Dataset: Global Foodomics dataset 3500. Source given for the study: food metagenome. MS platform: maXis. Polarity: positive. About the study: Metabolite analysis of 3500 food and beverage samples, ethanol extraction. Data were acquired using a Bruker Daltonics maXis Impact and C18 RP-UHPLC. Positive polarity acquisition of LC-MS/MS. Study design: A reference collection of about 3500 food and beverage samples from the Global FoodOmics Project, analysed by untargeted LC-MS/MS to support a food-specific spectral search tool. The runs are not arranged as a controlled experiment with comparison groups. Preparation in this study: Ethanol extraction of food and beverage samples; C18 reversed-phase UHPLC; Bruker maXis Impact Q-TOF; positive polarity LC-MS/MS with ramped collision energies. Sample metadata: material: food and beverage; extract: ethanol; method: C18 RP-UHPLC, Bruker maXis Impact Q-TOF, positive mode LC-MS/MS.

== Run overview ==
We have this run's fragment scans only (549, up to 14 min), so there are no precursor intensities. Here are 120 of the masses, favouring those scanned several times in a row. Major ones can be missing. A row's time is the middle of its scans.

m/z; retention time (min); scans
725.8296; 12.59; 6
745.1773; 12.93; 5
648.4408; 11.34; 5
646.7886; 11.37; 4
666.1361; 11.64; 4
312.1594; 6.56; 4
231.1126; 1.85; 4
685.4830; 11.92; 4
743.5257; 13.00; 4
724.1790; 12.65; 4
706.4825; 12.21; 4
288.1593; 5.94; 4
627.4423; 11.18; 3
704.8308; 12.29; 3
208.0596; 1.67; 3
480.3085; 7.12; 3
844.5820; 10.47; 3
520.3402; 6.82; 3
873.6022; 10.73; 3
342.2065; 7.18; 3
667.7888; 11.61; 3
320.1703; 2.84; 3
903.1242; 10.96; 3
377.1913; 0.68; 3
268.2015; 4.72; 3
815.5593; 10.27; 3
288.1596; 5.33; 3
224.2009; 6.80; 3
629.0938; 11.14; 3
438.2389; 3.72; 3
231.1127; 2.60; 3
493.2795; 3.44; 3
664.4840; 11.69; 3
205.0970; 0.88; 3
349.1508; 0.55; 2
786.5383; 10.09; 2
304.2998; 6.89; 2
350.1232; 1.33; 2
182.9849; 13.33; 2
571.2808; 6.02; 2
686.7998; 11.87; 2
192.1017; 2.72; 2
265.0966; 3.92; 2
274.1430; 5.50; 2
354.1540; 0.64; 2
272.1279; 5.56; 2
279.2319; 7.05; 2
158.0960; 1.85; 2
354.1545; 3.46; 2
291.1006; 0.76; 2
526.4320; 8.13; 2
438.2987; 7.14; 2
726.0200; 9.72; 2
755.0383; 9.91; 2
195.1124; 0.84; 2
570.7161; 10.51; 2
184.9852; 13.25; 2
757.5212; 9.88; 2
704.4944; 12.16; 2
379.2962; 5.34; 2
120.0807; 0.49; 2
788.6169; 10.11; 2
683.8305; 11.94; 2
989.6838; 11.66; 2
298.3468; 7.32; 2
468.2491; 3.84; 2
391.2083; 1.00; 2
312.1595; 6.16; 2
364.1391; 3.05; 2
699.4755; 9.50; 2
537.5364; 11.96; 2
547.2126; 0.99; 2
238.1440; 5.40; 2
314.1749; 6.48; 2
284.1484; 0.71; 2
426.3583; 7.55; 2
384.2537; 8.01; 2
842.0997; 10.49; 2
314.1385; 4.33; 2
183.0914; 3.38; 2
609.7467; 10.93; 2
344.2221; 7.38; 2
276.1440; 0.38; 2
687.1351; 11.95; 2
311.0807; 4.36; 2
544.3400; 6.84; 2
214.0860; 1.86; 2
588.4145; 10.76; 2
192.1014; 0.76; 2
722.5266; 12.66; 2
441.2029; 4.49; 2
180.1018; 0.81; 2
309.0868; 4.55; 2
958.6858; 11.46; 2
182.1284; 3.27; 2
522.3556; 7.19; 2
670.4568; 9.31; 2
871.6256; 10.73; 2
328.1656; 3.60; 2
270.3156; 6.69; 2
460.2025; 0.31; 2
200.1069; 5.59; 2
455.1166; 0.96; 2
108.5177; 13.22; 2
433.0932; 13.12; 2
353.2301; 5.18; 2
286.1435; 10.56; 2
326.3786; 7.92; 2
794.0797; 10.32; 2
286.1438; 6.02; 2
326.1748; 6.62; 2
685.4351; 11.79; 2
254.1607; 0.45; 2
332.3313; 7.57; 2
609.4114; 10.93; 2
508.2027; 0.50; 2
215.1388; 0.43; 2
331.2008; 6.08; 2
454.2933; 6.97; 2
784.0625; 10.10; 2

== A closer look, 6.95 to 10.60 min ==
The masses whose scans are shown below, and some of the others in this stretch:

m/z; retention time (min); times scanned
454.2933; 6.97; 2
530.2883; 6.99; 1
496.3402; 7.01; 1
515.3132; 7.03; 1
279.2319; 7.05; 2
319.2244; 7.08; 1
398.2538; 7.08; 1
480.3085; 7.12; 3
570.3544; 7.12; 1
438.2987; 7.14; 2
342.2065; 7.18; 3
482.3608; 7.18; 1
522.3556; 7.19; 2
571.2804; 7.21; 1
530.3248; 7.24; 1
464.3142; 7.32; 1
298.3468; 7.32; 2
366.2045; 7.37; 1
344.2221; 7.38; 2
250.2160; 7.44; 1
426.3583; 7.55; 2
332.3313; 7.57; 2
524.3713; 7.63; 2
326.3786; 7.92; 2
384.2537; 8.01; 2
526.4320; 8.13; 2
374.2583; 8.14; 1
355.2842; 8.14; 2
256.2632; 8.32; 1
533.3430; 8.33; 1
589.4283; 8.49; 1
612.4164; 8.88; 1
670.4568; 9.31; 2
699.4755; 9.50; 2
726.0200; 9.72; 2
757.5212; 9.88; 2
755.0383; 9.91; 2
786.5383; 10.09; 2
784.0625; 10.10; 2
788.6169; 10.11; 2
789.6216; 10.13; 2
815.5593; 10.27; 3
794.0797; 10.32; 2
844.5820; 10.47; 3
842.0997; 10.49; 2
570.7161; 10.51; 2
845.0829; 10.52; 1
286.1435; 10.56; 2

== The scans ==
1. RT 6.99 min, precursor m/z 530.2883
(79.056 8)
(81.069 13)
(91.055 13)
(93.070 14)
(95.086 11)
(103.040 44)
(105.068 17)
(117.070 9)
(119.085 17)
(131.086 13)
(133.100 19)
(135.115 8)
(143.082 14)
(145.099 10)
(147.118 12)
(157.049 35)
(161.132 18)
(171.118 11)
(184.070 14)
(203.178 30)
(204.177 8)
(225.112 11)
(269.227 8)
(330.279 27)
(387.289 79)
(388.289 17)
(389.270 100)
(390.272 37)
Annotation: Ion formula probably C26H45NO8P+. Confidence 0.87. Likely class: Glycerophospholipids.
Peak formulas, by exact mass:
- 81.069 C6H9+
- 93.070 C7H9+
- 95.086 C7H11+
- 103.040 C4H7O3+
- 117.070 C9H9+
- 119.085 C9H11+
- 131.086 C10H11+
- 133.100 C10H13+
- 157.049 C7H9O4+
- 161.132 C12H17+
- 203.178 C15H23+
- 225.112 C12H17O4+
- 269.227 C20H29+
- 330.279 C22H36NO+
- 387.289 C25H39O3+ (CH6NO5P lost)
- 389.270 C24H37O4+ (C2H8NO4P lost)

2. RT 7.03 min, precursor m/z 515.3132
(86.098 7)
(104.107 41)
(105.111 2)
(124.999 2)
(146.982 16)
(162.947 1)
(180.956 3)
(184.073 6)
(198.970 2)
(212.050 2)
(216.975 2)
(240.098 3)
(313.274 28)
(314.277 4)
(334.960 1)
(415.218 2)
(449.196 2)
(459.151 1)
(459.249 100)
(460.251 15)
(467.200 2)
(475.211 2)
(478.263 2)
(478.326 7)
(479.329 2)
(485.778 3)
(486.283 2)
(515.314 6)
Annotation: Mass differences fit C4H8 to 459.249. By mass alone: 104.107 C5H14NO+.

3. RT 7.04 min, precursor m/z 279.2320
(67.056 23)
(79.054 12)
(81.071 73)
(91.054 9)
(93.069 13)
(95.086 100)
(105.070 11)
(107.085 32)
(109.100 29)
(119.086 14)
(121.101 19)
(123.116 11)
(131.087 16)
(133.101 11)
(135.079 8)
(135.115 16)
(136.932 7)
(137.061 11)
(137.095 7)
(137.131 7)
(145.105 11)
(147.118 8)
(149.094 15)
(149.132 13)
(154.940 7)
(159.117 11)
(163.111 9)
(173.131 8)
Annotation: Probably FA 18:3, C18H30O2, as [M+H]+. Confidence 0.80.
Peak formulas, by exact mass:
- 79.054 C6H7+
- 81.071 C6H9+ (C12H22O2 lost)
- 91.054 C7H7+ (C11H24O2 lost)
- 93.069 C7H9+ (C11H22O2 lost)
- 95.086 C7H11+ (C11H20O2 lost)
- 105.070 C8H9+ (C10H22O2 lost)
- 107.085 C8H11+ (C10H20O2 lost)
- 109.100 C8H13+ (C10H18O2 lost)
- 119.086 C9H11+ (C9H20O2 lost)
- 121.101 C9H13+ (C9H18O2 lost)
- 123.116 C9H15+ (C9H16O2 lost)
- 133.101 C10H13+ (C8H18O2 lost)
- 137.095 C9H13O+ (C9H18O lost)
- 149.132 C11H17+ (C7H14O2 lost)
- 163.111 C11H15O+ (C7H16O lost)

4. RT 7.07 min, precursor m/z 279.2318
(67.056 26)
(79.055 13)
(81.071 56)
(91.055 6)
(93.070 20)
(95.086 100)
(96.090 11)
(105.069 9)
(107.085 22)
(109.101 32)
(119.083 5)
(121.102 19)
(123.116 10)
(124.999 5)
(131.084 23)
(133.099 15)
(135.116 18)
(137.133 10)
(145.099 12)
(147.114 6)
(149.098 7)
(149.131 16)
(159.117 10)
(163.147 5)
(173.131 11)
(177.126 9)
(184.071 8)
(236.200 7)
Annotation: Composition C18H31O2+; not identified further. Confidence 0.98. Likely class: Fatty Acyls. A better scan would help confirm this.
Peak formulas, by exact mass:
- 81.071 C6H9+ (C12H22O2 lost)
- 91.055 C7H7+ (C11H24O2 lost)
- 93.070 C7H9+ (C11H22O2 lost)
- 95.086 C7H11+ (C11H20O2 lost)
- 105.069 C8H9+ (C10H22O2 lost)
- 107.085 C8H11+ (C10H20O2 lost)
- 109.101 C8H13+ (C10H18O2 lost)
- 135.116 C10H15+ (C8H16O2 lost)
- 137.133 C10H17+ (C8H14O2 lost)
- 149.131 C11H17+ (C7H14O2 lost)
- 177.126 C12H17O+ (C6H14O lost)

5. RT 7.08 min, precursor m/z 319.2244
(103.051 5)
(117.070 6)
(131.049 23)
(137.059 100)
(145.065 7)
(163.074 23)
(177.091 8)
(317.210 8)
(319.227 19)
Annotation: Likely formula C20H30O3 ([M+H]+, ion C20H31O3+). Confidence 0.74.
Peak formulas, by exact mass:
- 117.070 C9H9+
- 131.049 C9H7O+ (C11H24O2 lost)
- 137.059 C8H9O2+ (C12H22O lost)
- 145.065 C10H9O+ (C10H22O2 lost)
- 163.074 C10H11O2+ (C10H20O lost)
- 177.091 C11H13O2+ (C9H18O lost)
- 319.227 precursor
Possible structures for C20H30O3 [M+H]+ (probability):
- 1-(4-hydroxy-3-methoxyphenyl)-11-methyldodec-9-en-3-one, COc1cc(CCC(=O)CCCCCC=CC(C)C)ccc1O 12%
- 1-(4-hydroxy-3-methoxyphenyl)-11-methyldodec-8-en-3-one, COc1cc(CCC(=O)CCCCC=CCC(C)C)ccc1O 6%
- 1-(4-hydroxy-3-methoxyphenyl)-10-methyldodec-8-en-3-one, CCC(C)C=CCCCCC(=O)CCc1ccc(O)c(OC)c1 6%
- other 76%

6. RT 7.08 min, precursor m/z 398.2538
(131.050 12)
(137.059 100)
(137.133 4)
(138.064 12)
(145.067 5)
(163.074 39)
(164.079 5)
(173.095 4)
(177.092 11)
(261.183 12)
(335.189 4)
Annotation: [M+NH4]+ of C21H32O6; a weak lead is Diacetoxy-6-gingerdiol, CCCCCC(CC(CCc1ccc(O)c(OC)c1)OC(C)=O)OC(C)=O or something close to it. Confidence 0.65. Likely class: Fatty Acyls.
Peak formulas, by exact mass:
- 131.050 C9H7O+
- 137.059 C8H9O2+
- 163.074 C10H11O2+

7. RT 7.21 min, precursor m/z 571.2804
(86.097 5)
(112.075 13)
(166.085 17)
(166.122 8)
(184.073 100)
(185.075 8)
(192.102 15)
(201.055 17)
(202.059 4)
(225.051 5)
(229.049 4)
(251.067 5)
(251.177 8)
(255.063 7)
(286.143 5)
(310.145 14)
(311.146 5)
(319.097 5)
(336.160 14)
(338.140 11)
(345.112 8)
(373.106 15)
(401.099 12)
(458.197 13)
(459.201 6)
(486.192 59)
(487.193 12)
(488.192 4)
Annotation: By mass alone: 166.122 C10H16NO+, 86.097 C5H12N+.

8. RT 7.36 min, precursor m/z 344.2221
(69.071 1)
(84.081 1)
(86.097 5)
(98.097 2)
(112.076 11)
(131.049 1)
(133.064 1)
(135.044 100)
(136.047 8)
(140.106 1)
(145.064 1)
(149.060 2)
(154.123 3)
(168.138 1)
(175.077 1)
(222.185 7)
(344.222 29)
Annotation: Level 2: Piperolein B | C21H29NO3 | [M+H]+ | O=C(CCCCCCC=Cc1ccc2c(c1)OCO2)N1CCCCC1. (Organoheterocyclic compounds / Benzodioxoles).
Peak formulas, by exact mass:
- 84.081 C5H10N+ tetrahydropyridinium (piperidine type)
- 86.097 C5H12N+ (piece *N1CCCCC1)
- 98.097 C6H12N+
- 112.076 C6H10NO+ (piece *C(=O)N1CCCCC1)
- 131.049 C9H7O+
- 133.064 C9H9O+
- 135.044 C8H7O2+
- 140.106 C8H14NO+ (piece *CCC(=O)N1CCCCC1)
- 145.064 C10H9O+ (C11H21NO2 lost)
- 154.123 C9H16NO+ (piece *CCCC(=O)N1CCCCC1)
- 222.185 C14H24NO+ (piece *C=CCCCCCCC(=O)N1CCCCC1)
- 344.222 precursor

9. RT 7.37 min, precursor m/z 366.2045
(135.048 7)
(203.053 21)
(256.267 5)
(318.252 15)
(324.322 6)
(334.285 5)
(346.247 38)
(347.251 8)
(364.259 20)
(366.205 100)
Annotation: Appears at about the same time as scan 8, and the two masses fit one molecule, C21H29NO3, as [M+H]+ there and [M+Na]+ here. So this ion is probably C21H29NNaO3+.

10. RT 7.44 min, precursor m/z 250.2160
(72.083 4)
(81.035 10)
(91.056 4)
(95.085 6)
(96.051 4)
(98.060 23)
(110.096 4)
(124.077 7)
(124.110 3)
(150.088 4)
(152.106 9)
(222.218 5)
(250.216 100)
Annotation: Composition C16H28NO+; not identified further. A better scan would help confirm this.

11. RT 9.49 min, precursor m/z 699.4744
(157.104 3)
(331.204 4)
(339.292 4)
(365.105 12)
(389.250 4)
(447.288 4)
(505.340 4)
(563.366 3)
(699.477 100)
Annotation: Ion formula probably C39H70O8P+. What was isolated is the M+2 isotope of that ion.

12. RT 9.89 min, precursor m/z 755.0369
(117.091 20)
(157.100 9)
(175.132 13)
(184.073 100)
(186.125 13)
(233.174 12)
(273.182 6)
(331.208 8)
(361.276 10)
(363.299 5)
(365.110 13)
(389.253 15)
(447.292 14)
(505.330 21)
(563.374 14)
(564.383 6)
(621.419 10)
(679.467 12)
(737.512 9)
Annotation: By mass alone: 157.100 C12H13+, 117.091 C6H13O2+.

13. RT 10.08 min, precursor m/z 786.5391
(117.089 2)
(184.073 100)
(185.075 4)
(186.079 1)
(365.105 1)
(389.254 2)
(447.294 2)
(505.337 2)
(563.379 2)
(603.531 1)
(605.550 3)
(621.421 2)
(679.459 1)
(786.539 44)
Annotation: Ion formula probably C46H77NO7P+. A better scan would help confirm this. Confidence 0.59.
Peak formulas, by exact mass:
- 184.073 C5H15NO4P+
- 786.539 precursor

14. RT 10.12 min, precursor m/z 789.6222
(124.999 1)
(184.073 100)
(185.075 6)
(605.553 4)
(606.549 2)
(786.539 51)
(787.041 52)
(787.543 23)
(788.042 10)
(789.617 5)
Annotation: Ion formula probably C44H87NO8P+. What was isolated is the M+1 isotope of that ion.

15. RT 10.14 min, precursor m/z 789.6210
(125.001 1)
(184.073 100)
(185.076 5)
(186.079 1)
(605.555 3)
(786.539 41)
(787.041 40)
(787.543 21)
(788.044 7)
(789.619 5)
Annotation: Composition C44H87NO8P+; not identified further. What was isolated is the M+1 isotope of that ion.

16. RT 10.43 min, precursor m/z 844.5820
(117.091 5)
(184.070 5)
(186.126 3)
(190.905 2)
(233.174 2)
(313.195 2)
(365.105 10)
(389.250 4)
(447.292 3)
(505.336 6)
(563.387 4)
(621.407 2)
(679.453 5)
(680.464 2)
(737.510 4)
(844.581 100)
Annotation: Ion formula probably C47H84NNaO8P+.
Peak formulas, by exact mass:
- 117.091 C6H13O2+
- 233.174 C12H25O4+
- 313.195 C24H25+
- 563.387 C33H56O5P+
- 844.581 precursor

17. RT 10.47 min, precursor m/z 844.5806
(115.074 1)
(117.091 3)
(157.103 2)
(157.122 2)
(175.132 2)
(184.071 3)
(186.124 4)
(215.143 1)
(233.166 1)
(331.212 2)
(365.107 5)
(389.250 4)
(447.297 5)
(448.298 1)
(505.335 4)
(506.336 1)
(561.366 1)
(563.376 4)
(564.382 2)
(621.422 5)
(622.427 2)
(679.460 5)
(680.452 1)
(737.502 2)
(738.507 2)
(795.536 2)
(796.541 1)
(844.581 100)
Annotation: By mass alone: 157.122 C9H17O2+, 117.091 C6H13O2+.

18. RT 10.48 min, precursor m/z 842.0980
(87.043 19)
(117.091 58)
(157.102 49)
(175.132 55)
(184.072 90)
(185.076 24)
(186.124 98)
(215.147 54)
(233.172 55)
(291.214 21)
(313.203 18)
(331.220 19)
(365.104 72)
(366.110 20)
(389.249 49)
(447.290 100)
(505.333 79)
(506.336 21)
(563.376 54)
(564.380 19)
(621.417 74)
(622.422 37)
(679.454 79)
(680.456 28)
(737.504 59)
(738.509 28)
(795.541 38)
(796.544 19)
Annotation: By mass alone: 157.102 C12H13+, 117.091 C6H13O2+, 87.043 C4H7O2+.

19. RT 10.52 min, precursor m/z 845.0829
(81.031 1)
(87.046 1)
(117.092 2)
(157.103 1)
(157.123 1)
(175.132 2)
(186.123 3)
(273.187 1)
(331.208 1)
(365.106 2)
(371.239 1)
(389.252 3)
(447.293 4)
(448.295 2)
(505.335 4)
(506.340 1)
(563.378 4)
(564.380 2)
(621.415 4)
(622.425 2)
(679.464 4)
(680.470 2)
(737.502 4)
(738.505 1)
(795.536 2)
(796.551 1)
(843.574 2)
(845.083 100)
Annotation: By mass alone: 117.092 C6H13O2+.

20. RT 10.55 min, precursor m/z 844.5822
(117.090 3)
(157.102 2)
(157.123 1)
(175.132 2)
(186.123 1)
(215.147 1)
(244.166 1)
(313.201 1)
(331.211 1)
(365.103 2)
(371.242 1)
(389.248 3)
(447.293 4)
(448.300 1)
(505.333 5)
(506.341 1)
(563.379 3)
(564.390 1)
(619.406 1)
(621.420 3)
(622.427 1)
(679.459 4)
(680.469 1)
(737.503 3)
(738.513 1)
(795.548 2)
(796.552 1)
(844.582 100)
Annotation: Ion formula probably C47H84NNaO8P+.
Peak formulas, by exact mass:
- 117.090 C6H13O2+
- 157.123 C9H17O2+
- 175.132 C9H19O3+
- 244.166 C14H23NNaO+
- 313.201 C17H29O5+
- 389.248 C27H33O2+
- 448.300 C33H38N+
- 505.333 C29H48NO4P+•
- 506.341 C29H49NO4P+
- 679.459 C38H66NO7P+•
- 844.582 precursor

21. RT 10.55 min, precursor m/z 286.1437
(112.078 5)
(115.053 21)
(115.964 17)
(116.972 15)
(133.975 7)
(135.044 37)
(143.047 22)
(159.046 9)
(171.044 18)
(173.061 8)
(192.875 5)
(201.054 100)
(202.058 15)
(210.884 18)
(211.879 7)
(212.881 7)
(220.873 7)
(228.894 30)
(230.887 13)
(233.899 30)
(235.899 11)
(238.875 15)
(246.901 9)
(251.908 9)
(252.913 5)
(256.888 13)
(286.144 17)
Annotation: Composition C17H20NO3+; not identified further. Much of the strong signal is not assigned to this ion.

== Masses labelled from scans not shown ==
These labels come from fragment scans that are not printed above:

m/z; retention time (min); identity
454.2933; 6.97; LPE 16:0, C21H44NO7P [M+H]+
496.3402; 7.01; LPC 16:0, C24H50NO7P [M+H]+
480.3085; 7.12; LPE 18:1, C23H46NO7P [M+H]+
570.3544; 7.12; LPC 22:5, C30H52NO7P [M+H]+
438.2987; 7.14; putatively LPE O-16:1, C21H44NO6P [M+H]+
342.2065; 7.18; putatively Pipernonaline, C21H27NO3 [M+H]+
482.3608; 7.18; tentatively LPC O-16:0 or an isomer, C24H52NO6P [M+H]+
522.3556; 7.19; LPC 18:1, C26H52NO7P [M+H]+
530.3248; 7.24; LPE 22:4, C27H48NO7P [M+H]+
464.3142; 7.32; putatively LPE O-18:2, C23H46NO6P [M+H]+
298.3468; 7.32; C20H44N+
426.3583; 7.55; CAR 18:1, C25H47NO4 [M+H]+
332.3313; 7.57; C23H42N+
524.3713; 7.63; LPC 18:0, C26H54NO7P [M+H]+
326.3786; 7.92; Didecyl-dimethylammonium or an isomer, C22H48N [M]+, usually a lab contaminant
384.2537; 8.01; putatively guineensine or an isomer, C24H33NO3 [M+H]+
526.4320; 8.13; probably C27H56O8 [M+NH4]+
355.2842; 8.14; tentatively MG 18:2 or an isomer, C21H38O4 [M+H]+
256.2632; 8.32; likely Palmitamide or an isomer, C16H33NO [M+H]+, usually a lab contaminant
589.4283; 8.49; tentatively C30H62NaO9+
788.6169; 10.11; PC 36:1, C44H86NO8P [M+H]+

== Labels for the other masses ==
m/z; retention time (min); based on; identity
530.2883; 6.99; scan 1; tentatively C26H45NO8P+
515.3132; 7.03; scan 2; unknown
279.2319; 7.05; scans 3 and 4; likely FA 18:3, C18H30O2 [M+H]+
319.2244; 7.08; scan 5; probably C20H30O3 [M+H]+
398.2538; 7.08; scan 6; tentatively Diacetoxy-6-gingerdiol or an isomer, C21H32O6 [M+NH4]+
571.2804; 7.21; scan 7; unknown
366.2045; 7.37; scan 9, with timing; probably [M+Na]+ of the molecule that gives 344.2221 (putatively Piperolein B)
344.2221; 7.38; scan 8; putatively Piperolein B, C21H29NO3 [M+H]+
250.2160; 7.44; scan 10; probably C16H28NO+
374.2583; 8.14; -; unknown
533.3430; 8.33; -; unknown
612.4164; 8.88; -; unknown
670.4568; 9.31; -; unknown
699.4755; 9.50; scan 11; perhaps an isotope peak of C39H70O8P+
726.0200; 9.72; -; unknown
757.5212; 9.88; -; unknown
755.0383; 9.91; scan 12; unknown
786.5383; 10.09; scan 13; tentatively C46H77NO7P+
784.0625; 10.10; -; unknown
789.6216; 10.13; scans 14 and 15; perhaps an isotope peak of C44H87NO8P+
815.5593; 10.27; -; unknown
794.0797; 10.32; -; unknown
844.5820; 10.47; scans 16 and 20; tentatively C47H84NNaO8P+
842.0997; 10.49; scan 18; unknown
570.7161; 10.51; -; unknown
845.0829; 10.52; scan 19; unknown
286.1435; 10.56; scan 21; probably C17H20NO3+ (the spectrum may be mixed)

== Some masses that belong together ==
- At 7.38 min, 2 masses probably come from one molecule, putatively Piperolein B (C21H29NO3): 344.2221 [M+H]+ and 366.2045 [M+Na]+.